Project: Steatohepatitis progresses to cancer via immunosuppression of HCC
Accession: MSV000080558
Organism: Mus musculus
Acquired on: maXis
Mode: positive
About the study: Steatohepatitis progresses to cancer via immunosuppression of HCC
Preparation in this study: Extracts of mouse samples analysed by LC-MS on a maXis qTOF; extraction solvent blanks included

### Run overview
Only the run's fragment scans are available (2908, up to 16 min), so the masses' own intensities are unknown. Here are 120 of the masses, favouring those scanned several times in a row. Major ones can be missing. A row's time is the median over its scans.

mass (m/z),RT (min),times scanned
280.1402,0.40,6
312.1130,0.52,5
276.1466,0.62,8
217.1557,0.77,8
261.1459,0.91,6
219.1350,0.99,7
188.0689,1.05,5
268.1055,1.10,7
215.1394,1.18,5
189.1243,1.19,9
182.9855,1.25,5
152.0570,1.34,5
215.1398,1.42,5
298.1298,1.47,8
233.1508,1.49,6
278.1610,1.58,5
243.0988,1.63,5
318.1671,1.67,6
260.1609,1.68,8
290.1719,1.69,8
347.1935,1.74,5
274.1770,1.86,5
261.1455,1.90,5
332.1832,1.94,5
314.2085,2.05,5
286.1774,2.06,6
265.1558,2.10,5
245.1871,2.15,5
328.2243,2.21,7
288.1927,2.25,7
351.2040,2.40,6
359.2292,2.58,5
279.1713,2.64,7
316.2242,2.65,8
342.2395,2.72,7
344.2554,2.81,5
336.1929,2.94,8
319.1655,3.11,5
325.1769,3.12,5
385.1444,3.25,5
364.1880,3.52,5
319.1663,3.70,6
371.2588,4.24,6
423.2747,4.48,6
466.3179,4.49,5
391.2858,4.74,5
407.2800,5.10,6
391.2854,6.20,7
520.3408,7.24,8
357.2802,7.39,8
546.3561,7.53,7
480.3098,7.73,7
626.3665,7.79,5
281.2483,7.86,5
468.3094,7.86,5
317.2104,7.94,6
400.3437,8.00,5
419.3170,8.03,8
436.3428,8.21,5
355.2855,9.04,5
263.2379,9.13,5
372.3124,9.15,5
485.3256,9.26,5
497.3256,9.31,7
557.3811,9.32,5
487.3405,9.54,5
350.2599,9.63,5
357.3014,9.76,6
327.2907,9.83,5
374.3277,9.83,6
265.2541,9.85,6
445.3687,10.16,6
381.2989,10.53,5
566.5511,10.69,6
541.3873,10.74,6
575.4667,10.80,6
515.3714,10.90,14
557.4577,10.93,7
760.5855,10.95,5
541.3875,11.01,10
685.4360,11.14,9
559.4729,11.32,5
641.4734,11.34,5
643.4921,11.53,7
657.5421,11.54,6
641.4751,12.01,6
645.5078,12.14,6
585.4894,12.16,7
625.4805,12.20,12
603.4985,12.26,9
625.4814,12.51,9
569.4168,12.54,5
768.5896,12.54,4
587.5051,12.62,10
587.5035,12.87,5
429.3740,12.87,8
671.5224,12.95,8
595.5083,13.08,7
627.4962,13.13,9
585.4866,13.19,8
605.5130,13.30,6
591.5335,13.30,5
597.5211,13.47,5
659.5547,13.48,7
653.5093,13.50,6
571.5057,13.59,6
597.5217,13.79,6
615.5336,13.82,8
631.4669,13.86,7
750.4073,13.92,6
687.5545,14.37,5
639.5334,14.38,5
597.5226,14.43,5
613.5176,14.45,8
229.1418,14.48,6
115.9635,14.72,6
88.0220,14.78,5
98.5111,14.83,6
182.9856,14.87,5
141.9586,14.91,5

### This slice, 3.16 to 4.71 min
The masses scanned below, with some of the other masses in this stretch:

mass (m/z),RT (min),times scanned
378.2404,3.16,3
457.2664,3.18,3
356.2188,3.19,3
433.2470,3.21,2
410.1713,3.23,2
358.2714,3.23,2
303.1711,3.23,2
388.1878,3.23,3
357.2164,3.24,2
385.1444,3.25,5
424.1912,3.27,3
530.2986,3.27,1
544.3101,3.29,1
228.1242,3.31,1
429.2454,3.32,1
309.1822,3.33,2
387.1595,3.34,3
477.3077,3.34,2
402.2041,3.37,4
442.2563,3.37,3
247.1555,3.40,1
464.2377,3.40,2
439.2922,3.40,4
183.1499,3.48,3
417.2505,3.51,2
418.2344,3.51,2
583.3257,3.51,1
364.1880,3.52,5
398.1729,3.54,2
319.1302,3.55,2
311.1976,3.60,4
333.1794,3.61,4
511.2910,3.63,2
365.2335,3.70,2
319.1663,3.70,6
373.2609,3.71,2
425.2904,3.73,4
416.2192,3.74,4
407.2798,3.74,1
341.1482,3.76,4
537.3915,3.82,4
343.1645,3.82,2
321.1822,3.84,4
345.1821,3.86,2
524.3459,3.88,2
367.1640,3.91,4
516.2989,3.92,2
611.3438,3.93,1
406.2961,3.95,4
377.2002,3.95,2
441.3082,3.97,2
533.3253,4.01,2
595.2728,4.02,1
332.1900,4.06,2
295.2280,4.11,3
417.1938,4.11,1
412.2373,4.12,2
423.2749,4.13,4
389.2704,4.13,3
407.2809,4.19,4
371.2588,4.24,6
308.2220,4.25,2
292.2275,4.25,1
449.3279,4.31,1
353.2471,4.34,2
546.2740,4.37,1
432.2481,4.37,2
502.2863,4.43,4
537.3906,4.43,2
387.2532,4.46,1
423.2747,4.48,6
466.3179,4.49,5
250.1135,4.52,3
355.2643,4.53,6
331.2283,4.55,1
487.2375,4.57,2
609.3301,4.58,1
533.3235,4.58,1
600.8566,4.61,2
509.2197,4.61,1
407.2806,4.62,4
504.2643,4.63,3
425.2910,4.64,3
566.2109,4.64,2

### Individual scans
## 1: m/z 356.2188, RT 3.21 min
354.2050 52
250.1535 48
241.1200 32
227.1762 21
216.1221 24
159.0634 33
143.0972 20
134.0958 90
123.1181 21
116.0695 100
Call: Ion formula probably C17H30N3O5+. This scan alone may not settle the call.
Peaks:
- 116.0695 C5H10NO2+
- 134.0958 C9H12N+
- 216.1221 C10H18NO4+ loss of C7H12N2O
- 227.1762 C12H23N2O2+ loss of C5H7NO3
- 241.1200 C11H17N2O4+ loss of C6H13NO
- 250.1535 C13H20N3O2+ loss of C4H10O3

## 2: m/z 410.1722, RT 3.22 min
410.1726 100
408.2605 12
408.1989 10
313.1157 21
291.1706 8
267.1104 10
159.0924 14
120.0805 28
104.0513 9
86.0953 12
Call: Fragments with one fitting formula: 120.0805 C8H10N+, 86.0953 C5H12N+. Often a marker: 120.0805 (phenylalanine immonium), 86.0953 (leucine or isoleucine immonium); isomers are possible. No formula scored well. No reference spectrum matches.

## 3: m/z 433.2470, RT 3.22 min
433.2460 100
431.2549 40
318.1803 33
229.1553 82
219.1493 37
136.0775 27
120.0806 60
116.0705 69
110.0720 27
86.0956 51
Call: Likely formula C22H32N4O5 ([M+H]+, ion C22H33N4O5+). This scan alone may not settle the call.
Peaks:
- 86.0956 C5H12N+
- 110.0720 C5H8N3+
- 116.0705 C5H10NO2+
- 120.0806 C8H10N+
- 219.1493 C13H19N2O+
- 229.1553 C11H21N2O3+
- 318.1803 C17H24N3O3+ loss of C5H9NO2
- 433.2460 C22H33N4O5+ precursor

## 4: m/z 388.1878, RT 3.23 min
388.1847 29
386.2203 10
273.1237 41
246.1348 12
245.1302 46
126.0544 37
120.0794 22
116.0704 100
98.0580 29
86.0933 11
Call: Likely formula C20H25N3O5 ([M+H]+, ion C20H26N3O5+). This scan alone may not settle the call.
Possible structures for C20H25N3O5 [M+H]+ (probability):
- 0.11 O=C1CCN(C(=O)NC(Cc2ccccc2)C(=O)N2CCCC2C(=O)O)CC1
- 0.89 other
Peaks:
- 116.0704 C5H10NO2+
- 126.0544 C6H8NO2+
- 273.1237 C15H17N2O3+ loss of C5H9NO2
- 388.1847 C20H26N3O5+ precursor

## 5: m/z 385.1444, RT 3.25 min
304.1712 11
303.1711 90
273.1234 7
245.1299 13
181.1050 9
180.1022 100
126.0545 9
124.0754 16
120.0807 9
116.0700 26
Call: Ion formula probably C17H25N2O6S+. This scan alone may not settle the call.
Peaks:
- 116.0700 C5H10NO2+
- 120.0807 C8H10N+
- 124.0754 C7H10NO+
- 126.0545 C6H8NO2+
- 180.1022 C10H14NO2+
- 273.1234 C15H17N2O3+
- 303.1711 C17H23N2O3+ loss of H2O3S

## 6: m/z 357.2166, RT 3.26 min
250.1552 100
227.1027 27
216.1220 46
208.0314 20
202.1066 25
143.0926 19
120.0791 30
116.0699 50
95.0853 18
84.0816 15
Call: Fragments with one fitting formula: 116.0699 C5H10NO2+, 95.0853 C7H11+, 84.0816 C5H10N+. Often a marker: 84.0816 (lysine or pipecolate immonium); isomers are possible. No formula scored well. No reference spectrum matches.

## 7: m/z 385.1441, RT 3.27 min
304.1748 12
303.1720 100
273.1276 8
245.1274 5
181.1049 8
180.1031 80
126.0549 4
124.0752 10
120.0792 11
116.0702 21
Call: Ion formula probably C17H25N2O6S+. This scan alone may not settle the call.
Peaks:
- 116.0702 C5H10NO2+
- 124.0752 C7H10NO+
- 126.0549 C6H8NO2+
- 180.1031 C10H14NO2+
- 245.1274 C14H17N2O2+ loss of C3H8O4S
- 273.1276 C12H21N2O3S+ loss of C5H4O3
- 303.1720 C17H23N2O3+ loss of H2O3S

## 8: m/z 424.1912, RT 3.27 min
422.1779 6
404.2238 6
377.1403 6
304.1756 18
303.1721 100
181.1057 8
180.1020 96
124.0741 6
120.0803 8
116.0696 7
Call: Fragments with one fitting formula: 120.0803 C8H10N+, 116.0696 C5H10NO2+. No formula scored well. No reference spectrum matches.

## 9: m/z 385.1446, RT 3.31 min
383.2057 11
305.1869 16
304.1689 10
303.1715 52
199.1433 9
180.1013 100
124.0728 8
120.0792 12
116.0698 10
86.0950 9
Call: Ion formula probably C17H25N2O6S+. This scan alone may not settle the call.
Peaks:
- 116.0698 C5H10NO2+
- 180.1013 C10H14NO2+
- 199.1433 C10H19N2O2+ loss of C7H6O4S
- 303.1715 C17H23N2O3+ loss of H2O3S
- 305.1869 C17H25N2O3+ loss of SO3

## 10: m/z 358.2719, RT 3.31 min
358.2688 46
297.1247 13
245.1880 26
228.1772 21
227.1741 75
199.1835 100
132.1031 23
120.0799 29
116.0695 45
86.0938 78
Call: The ion is C18H36N3O4+. This scan alone may not settle the call.

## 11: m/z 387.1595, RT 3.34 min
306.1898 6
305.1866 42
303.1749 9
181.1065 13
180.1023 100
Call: Ranked ion formulas (unconfirmed): C17H27N2O6S+, score 0.12. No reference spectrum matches.

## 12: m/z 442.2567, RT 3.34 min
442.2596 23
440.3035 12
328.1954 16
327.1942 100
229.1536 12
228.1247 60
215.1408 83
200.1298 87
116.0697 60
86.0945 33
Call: [M+H]+ of C21H35N3O7; a weak lead is COC(=O)CCC(=O)NC(CC(C)C)C(=O)NC(C(=O)N1CCCC1C(=O)O)C(C)C or something close to it.
Possible structures for C21H35N3O7 [M+H]+ (probability):
- 0.11 COC(=O)CCC(=O)NC(CC(C)C)C(=O)NC(C(=O)N1CCCC1C(=O)O)C(C)C
- 0.03 CC(C)CC(NC(=O)CCCC(=O)O)C(=O)NC(C(=O)N1CCCC1C(=O)O)C(C)C (in silico)
- 0.86 other
Peaks:
- 116.0697 C5H10NO2+
- 200.1298 C13H16N2+•
- 215.1408 C13H17N3+•
- 228.1247 C14H16N2O+•
- 229.1536 C11H21N2O3+
- 327.1942 C19H25N3O2+•
- 442.2596 C21H36N3O7+ precursor

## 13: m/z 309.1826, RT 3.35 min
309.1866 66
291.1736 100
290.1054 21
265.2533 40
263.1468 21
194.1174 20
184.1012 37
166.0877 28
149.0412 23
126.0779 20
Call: No formula scored well. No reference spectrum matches.

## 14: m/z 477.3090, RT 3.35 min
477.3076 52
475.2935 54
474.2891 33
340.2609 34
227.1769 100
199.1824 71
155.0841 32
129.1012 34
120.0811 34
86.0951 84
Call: Ion formula probably C23H42N4NaO5+. Another ion of the same compound would help confirm this.
Peaks:
- 120.0811 C8H10N+
- 129.1012 C6H13N2O+
- 477.3076 C23H42N4NaO5+ precursor

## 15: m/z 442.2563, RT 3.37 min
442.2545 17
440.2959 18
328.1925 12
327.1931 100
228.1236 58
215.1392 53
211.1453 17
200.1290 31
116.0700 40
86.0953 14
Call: [M+H]+ of C21H35N3O7; a weak lead is COC(=O)CCC(=O)NC(CC(C)C)C(=O)NC(C(=O)N1CCCC1C(=O)O)C(C)C or something close to it.
Possible structures for C21H35N3O7 [M+H]+ (probability):
- 0.11 COC(=O)CCC(=O)NC(CC(C)C)C(=O)NC(C(=O)N1CCCC1C(=O)O)C(C)C
- 0.03 CC(C)CC(NC(=O)CCCC(=O)O)C(=O)NC(C(=O)N1CCCC1C(=O)O)C(C)C (in silico)
- 0.86 other
Peaks:
- 86.0953 C5H12N+
- 116.0700 C5H10NO2+
- 200.1290 C10H18NO3+
- 211.1453 C11H19N2O2+
- 215.1392 C10H19N2O3+
- 228.1236 C11H18NO4+
- 327.1931 C16H27N2O5+ loss of C5H9NO2
- 328.1925 C20H26NO3+
- 442.2545 C21H36N3O7+ precursor

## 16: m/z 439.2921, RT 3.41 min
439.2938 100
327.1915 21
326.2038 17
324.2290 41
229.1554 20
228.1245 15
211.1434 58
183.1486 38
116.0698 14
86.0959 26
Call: Likely formula C22H38N4O5 ([M+H]+, ion C22H39N4O5+).
Peaks:
- 86.0959 C5H12N+
- 116.0698 C5H10NO2+
- 183.1486 C10H19N2O+
- 211.1434 C11H19N2O2+
- 228.1245 C11H18NO4+
- 229.1554 C11H21N2O3+
- 324.2290 C17H30N3O3+ loss of C5H9NO2
- 327.1915 C16H27N2O5+ loss of C6H12N2
- 439.2938 C22H39N4O5+ precursor

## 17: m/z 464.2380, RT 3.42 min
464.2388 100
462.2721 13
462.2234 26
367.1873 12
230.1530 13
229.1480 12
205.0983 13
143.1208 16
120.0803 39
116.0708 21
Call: Elutes with scan 12, and together they fit one molecule, C21H35N3O7, as [M+H]+ there and [M+Na]+ here. [M+Na]+ of C21H35N3O7; a weak lead is COC(=O)CCC(=O)NC(CC(C)C)C(=O)NC(C(=O)N1CCCC1C(=O)O)C(C)C or something close to it. Another ion of the same compound would help confirm this.
Peaks:
- 116.0708 C5H10NO2+
- 120.0803 C8H10N+
- 367.1873 C18H27N2O6+ loss of C3H8NNaO
- 464.2388 C21H35N3NaO7+ precursor

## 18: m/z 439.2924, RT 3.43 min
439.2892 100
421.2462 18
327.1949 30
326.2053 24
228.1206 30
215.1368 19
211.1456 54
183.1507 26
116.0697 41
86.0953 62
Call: Ion formula probably C22H39N4O5+.
Peaks:
- 86.0953 C5H12N+
- 116.0697 C5H10NO2+
- 211.1456 C11H19N2O2+
- 228.1206 C9H16N4O3+•
- 326.2053 C16H28N3O4+ loss of C6H11NO
- 439.2892 C22H39N4O5+ precursor

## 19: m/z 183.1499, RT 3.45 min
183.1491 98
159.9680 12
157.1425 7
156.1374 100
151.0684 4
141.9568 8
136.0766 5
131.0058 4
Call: Likely formula C10H18N2O ([M+H]+, ion C10H19N2O+). This scan alone may not settle the call.
Peaks:
- 156.1374 C9H18NO+ loss of HCN
- 183.1491 C10H19N2O+ precursor

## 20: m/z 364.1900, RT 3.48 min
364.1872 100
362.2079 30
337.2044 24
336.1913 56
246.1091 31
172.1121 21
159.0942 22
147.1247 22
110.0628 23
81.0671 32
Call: Ion formula probably C18H26N3O5+. This scan alone may not settle the call.

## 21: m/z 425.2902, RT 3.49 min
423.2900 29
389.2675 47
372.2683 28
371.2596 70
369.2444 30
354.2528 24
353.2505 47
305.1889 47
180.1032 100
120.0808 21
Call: Neutral losses: 2 H2O to 389.2675, 3 H2O to 371.2596. Fragments with one fitting formula: 120.0808 C8H10N+. Often a marker: 120.0808 (phenylalanine immonium); isomers are possible. No formula scored well. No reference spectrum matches.

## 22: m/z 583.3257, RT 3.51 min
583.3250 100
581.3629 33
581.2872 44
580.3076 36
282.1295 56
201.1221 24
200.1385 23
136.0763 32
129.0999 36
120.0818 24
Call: Fragments with one fitting formula: 136.0763 C8H10NO+, 120.0818 C8H10N+. Often a marker: 136.0763 (tyrosine immonium), 120.0818 (phenylalanine immonium); isomers are possible. No formula scored well. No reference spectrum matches.

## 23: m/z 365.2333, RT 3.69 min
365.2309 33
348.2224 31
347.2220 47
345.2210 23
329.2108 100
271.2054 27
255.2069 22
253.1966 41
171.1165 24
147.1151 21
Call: The ion is C21H33O5+.
Possible structures for C21H32O5 [M+H]+ (probability):
- 0.22 Tetrahydrocortisone, CC12CCC(O)CC1CCC1C2C(=O)CC2(C)C1CCC2(O)C(=O)CO
- 0.04 3a,11b,21-Trihydroxy-20-oxo-5b-pregnan-18-al, CC12CCC(O)CC1CCC1C2C(O)CC2(C=O)C(C(=O)CO)CCC12
- 0.74 other
Peaks:
- 171.1165 C13H15+ loss of C8H18O5
- 253.1966 C19H25+
- 271.2054 C19H27O+ loss of C2H6O4
- 329.2108 C21H29O3+ loss of 2 H2O
- 347.2220 C21H31O4+ loss of H2O
- 365.2309 C21H33O5+ precursor

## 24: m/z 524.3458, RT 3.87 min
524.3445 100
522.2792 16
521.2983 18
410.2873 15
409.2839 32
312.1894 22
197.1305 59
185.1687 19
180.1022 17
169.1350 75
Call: Ion formula probably C26H46N5O6+.

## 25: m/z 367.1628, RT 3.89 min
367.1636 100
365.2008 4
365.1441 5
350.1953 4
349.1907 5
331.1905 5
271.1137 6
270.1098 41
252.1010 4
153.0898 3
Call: Ion formula probably C19H24N2NaO4+.
Possible structures for C19H24N2O4 [M+Na]+ (probability):
- 0.08 O=C(O)C1CCCN1C(=O)C1CCN(C(=O)Cc2ccccc2)CC1 (in silico)
- 0.08 COc1cc2c(cc1OC)CN(C(=O)CCc1c(C)noc1C)CC2
- 0.84 other
Peaks:
- 153.0898 C9H13O2+
- 270.1098 C14H17NNaO3+ loss of C5H7NO
- 367.1636 C19H24N2NaO4+ precursor

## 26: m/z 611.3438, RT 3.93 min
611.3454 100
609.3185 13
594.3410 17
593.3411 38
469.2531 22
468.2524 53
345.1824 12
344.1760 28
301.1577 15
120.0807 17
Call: Likely formula C33H46N4O7 ([M+H]+, ion C33H47N4O7+). This scan alone may not settle the call.
Peaks:
- 120.0807 C8H10N+
- 301.1577 C22H21O+
- 344.1760 C22H22N3O+
- 594.3410 C33H46N4O6+•
- 611.3454 C33H47N4O7+ precursor

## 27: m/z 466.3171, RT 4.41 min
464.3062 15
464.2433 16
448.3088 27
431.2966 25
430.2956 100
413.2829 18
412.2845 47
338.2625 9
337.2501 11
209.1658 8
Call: Level 3: C26H43NO6 | [M+H]+ | glycohyocholic acid or isomer | CC(CCC(=O)NCC(=O)O)C1CCC2C3C(O)C(O)C4CC(O)CCC4(C)C3CCC12C.
Peaks:
- 337.2501 C24H33O+
- 412.2845 C26H38NO3+ loss of 3 H2O
- 430.2956 C26H40NO4+ loss of 2 H2O
- 448.3088 C26H42NO5+ loss of H2O

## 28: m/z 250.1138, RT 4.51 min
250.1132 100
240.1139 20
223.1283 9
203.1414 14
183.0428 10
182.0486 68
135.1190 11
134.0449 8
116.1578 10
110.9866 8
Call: Ion formula probably C11H16N5S+. This scan alone may not settle the call.

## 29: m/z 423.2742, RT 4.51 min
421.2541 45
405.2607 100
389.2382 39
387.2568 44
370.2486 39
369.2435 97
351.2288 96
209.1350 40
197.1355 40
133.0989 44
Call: The ion is C24H39O6+. This scan alone may not settle the call.

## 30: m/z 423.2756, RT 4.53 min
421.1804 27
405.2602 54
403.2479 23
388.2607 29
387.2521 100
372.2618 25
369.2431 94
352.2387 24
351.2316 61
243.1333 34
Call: Neutral losses: 2 H2O to 387.2521, 3 H2O to 369.2431. No formula scored well. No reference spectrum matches.

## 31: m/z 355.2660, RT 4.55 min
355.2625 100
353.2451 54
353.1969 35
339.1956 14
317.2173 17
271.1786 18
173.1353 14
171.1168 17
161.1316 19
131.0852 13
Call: The ion is C24H35O2+. This scan alone may not settle the call.

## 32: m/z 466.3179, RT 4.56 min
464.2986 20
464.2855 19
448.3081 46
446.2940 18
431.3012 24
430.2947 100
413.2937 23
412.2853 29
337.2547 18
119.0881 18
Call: Likely formula C26H43NO6 ([M+H]+, ion C26H44NO6+).
Possible structures for C26H43NO6 [M+H]+ (probability):
- 0.07 glycohyocholic acid, CC(CCC(=O)NCC(=O)O)C1CCC2C3C(O)C(O)C4CC(O)CCC4(C)C3CCC12C
- 0.05 CC(CCC(=O)NCC(=O)O)C1CCC2C3(O)CCC4CC(O)CCC4(C)C3CC(O)C12C
- 0.03 CC(CCC(=O)NCC(=O)O)C1CCC2C3CC(O)C4(O)CC(O)CCC4(C)C3CCC12C
- 0.85 other
Peaks:
- 337.2547 C24H33O+
- 412.2853 C26H38NO3+ loss of 3 H2O
- 413.2937 C26H39NO3+•
- 430.2947 C26H40NO4+ loss of 2 H2O
- 431.3012 C26H41NO4+•
- 448.3081 C26H42NO5+ loss of H2O

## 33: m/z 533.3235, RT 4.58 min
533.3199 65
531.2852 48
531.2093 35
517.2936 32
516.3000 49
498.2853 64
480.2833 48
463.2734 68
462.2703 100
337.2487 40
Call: Neutral losses: H2O + NH3 to 498.2853. Ranked ion formulas (unconfirmed): C26H49N2O7S+, score 0.14. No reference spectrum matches.

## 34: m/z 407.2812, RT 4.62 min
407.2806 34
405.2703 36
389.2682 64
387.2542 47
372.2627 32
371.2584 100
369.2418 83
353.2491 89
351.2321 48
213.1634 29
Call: Likely formula C24H38O5 ([M+H]+, ion C24H39O5+).
Peaks:
- 213.1634 C16H21+ loss of C8H18O5
- 353.2491 C24H33O2+ loss of 3 H2O
- 371.2584 C24H35O3+ loss of 2 H2O
- 389.2682 C24H37O4+ loss of H2O
- 407.2806 C24H39O5+ precursor

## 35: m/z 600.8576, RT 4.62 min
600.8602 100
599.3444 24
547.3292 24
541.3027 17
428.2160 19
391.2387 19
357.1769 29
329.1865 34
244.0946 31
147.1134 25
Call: No formula scored well. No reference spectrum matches.

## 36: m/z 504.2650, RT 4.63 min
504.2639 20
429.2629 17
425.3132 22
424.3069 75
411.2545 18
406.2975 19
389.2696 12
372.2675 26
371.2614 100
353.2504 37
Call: Ion formula probably C24H42NO8S+. This scan alone may not settle the call.
Peaks:
- 353.2504 C21H37O2S+ loss of C3H5NO6
- 371.2614 C21H39O3S+ loss of C3H3NO5
- 389.2696 C21H41O4S+ loss of C3HNO4
- 406.2975 C24H40NO4+ loss of H2O4S
- 411.2545 C23H39O4S+ loss of CH3NO4
- 424.3069 C24H42NO5+ loss of SO3
- 504.2639 C24H42NO8S+ precursor

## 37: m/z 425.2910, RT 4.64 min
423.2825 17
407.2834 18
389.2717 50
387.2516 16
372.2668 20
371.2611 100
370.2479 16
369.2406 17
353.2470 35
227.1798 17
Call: Likely formula C24H40O6 ([M+H]+, ion C24H41O6+).

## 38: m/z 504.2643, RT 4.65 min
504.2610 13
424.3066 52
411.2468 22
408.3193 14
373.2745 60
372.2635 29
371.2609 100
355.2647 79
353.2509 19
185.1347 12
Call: Ion formula probably C24H42NO8S+. This scan alone may not settle the call.
Peaks:
- 185.1347 C11H21S+
- 355.2647 C21H39O2S+ loss of C3H3NO6
- 371.2609 C21H39O3S+ loss of C3H3NO5
- 373.2745 C21H41O3S+ loss of C3HNO5
- 424.3066 C24H42NO5+ loss of SO3

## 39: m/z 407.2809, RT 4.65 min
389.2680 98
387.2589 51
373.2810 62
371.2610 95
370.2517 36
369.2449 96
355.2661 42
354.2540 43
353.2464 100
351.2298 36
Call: Appears at about the same time as scan 37, and together they fit one molecule, C24H40O6, as [M+H]+ there and [M+H-H2O]+ here. Going by this scan only: Neutral losses: H2O to 389.2680, 3 H2O to 353.2464. Ranked ion formulas (unconfirmed): C24H39O5+, score 0.91. If C24H39O5+: assigned ions: 389.2680 C24H37O4+, 353.2464 C24H33O2+. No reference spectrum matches.

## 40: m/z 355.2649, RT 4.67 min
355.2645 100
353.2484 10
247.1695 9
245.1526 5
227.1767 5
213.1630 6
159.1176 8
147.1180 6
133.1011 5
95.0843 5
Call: The ion is C24H35O2+. May be an in-source fragment.

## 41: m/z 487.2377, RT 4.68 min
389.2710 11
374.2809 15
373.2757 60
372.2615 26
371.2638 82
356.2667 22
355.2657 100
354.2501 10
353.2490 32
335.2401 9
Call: Ion formula probably C24H39O8S+.
Possible structures for C24H38O8S [M+H]+ (probability):
- 0.25 CC(CCC(=O)O)C1CCC2C3C(OS(=O)(=O)O)CC4CC(=O)CCC4(C)C3CC(O)C12C
- 0.75 other
Peaks:
- 353.2490 C21H37O2S+ loss of C3H2O6
- 355.2657 C21H39O2S+ loss of C3O6
- 371.2638 C21H39O3S+ loss of C3O5
- 389.2710 C24H37O4+ loss of H2O4S

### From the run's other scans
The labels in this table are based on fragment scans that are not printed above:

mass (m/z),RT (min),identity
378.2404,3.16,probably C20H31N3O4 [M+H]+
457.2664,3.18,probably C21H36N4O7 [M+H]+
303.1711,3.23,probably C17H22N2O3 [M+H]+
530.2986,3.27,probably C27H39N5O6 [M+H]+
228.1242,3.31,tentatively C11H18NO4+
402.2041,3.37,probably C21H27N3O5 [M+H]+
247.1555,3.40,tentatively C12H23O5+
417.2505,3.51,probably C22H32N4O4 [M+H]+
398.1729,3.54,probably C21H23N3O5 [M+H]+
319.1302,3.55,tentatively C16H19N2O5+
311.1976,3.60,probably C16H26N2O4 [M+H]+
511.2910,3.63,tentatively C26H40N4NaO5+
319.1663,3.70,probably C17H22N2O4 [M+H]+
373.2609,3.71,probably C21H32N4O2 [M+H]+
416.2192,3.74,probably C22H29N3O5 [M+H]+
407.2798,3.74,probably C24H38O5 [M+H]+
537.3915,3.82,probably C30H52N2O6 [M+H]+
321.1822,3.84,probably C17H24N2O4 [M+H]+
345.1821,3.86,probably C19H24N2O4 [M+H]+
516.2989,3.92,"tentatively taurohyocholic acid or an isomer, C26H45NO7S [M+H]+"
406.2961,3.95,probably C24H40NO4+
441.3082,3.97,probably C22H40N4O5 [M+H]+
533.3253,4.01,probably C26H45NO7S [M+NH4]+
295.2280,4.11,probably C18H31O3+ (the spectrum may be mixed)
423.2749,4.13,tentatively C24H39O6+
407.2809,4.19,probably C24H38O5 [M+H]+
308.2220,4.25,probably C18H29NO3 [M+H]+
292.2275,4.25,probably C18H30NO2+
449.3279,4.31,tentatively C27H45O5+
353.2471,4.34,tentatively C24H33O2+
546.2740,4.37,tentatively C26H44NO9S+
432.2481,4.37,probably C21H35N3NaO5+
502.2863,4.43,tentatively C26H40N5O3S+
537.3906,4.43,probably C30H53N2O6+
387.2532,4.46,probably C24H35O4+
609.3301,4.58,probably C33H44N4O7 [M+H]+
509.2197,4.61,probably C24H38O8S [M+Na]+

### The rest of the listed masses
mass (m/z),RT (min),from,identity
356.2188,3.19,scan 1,tentatively C17H30N3O5+
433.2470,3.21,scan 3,probably C22H32N4O5 [M+H]+
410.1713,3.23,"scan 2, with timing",probably [M+Na]+ of the molecule that gives 388.1878 (C20H25N3O5)
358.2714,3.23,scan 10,probably C18H36N3O4+
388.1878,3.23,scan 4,probably C20H25N3O5 [M+H]+
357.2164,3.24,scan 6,not assigned
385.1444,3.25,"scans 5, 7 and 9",tentatively C17H25N2O6S+
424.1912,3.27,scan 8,not assigned
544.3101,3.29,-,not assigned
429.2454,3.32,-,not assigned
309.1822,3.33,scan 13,not assigned
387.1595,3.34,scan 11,not assigned
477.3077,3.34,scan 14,tentatively C23H42N4NaO5+
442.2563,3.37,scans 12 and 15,"tentatively COC(=O)CCC(=O)NC(CC(C)C)C(=O)NC(C(=O)N1CCCC1C(=O)O)C(C)C or an isomer, C21H35N3O7 [M+H]+"
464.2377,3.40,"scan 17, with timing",probably [M+Na]+ of the molecule that gives 442.2563 (C21H35N3O7)
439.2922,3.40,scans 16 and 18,probably C22H38N4O5 [M+H]+
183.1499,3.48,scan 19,probably C10H18N2O [M+H]+
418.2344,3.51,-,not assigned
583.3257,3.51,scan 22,not assigned
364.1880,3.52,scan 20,tentatively C18H26N3O5+
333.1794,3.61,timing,probably [M+Na]+ of the molecule that gives 311.1976 (C16H26N2O4)
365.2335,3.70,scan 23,C21H33O5+
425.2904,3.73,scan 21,not assigned
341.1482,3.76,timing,probably [M+Na]+ of the molecule that gives 319.1663 (C17H22N2O4)
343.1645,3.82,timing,probably [M+Na]+ of the molecule that gives 321.1822 (C17H24N2O4)
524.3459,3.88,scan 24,tentatively C26H46N5O6+
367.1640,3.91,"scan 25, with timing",probably [M+Na]+ of the molecule that gives 345.1821 (C19H24N2O4)
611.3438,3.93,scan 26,probably C33H46N4O7 [M+H]+
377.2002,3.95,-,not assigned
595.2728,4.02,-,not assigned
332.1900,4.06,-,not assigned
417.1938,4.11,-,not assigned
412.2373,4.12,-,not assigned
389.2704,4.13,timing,probably [M+H-H2O]+ of the molecule that gives 407.2809 (C24H38O5)
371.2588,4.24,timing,probably [M+H-2H2O]+ of the molecule that gives 407.2809 (C24H38O5)
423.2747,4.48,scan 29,probably C24H39O6+
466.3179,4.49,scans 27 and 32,"tentatively glycohyocholic acid or an isomer, C26H43NO6 [M+H]+"
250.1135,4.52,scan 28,tentatively C11H16N5S+
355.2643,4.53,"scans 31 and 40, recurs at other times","probably C24H35O2+ (perhaps background, or a peak's tail)"
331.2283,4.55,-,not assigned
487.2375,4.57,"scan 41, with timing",probably [M+H]+ of the molecule that gives 509.2197 (C24H38O8S)
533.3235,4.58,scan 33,not assigned
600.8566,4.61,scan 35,not assigned
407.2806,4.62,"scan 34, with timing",probably [M+H-H2O]+ of the molecule that gives 425.2910 (C24H40O6)
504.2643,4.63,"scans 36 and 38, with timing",probably [M+NH4]+ of the molecule that gives 509.2197 (C24H38O8S)
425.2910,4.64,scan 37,probably C24H40O6 [M+H]+
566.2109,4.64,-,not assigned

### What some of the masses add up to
- At 3.23 min, 2 masses probably come from one molecule, C20H25N3O5: 388.1878 [M+H]+ and 410.1713 [M+Na]+.
- At 3.37 min, 2 masses probably come from one molecule, tentatively COC(=O)CCC(=O)NC(CC(C)C)C(=O)NC(C(=O)N1CCCC1C(=O)O)C(C)C or an isomer (C21H35N3O7): 442.2563 [M+H]+ and 464.2377 [M+Na]+.
- At 3.60 min, 2 masses probably come from one molecule, C16H26N2O4: 311.1976 [M+H]+ and 333.1794 [M+Na]+.
- At 3.70 min, 2 masses probably come from one molecule, C17H22N2O4: 319.1663 [M+H]+ and 341.1482 [M+Na]+.
- At 3.84 min, 2 masses probably come from one molecule, C17H24N2O4: 321.1822 [M+H]+ and 343.1645 [M+Na]+.
- At 3.86 min, 2 masses probably come from one molecule, C19H24N2O4: 345.1821 [M+H]+ and 367.1640 [M+Na]+.
- At 4.19 min, 3 masses probably come from one molecule, C24H38O5: 407.2809 [M+H]+, 389.2704 [M+H-H2O]+ and 371.2588 [M+H-2H2O]+.
- At 4.61 min, 3 masses probably come from one molecule, C24H38O8S: 509.2197 [M+Na]+, 487.2375 [M+H]+ and 504.2643 [M+NH4]+.
- At 4.64 min, 2 masses probably come from one molecule, C24H40O6: 425.2910 [M+H]+ and 407.2806 [M+H-H2O]+.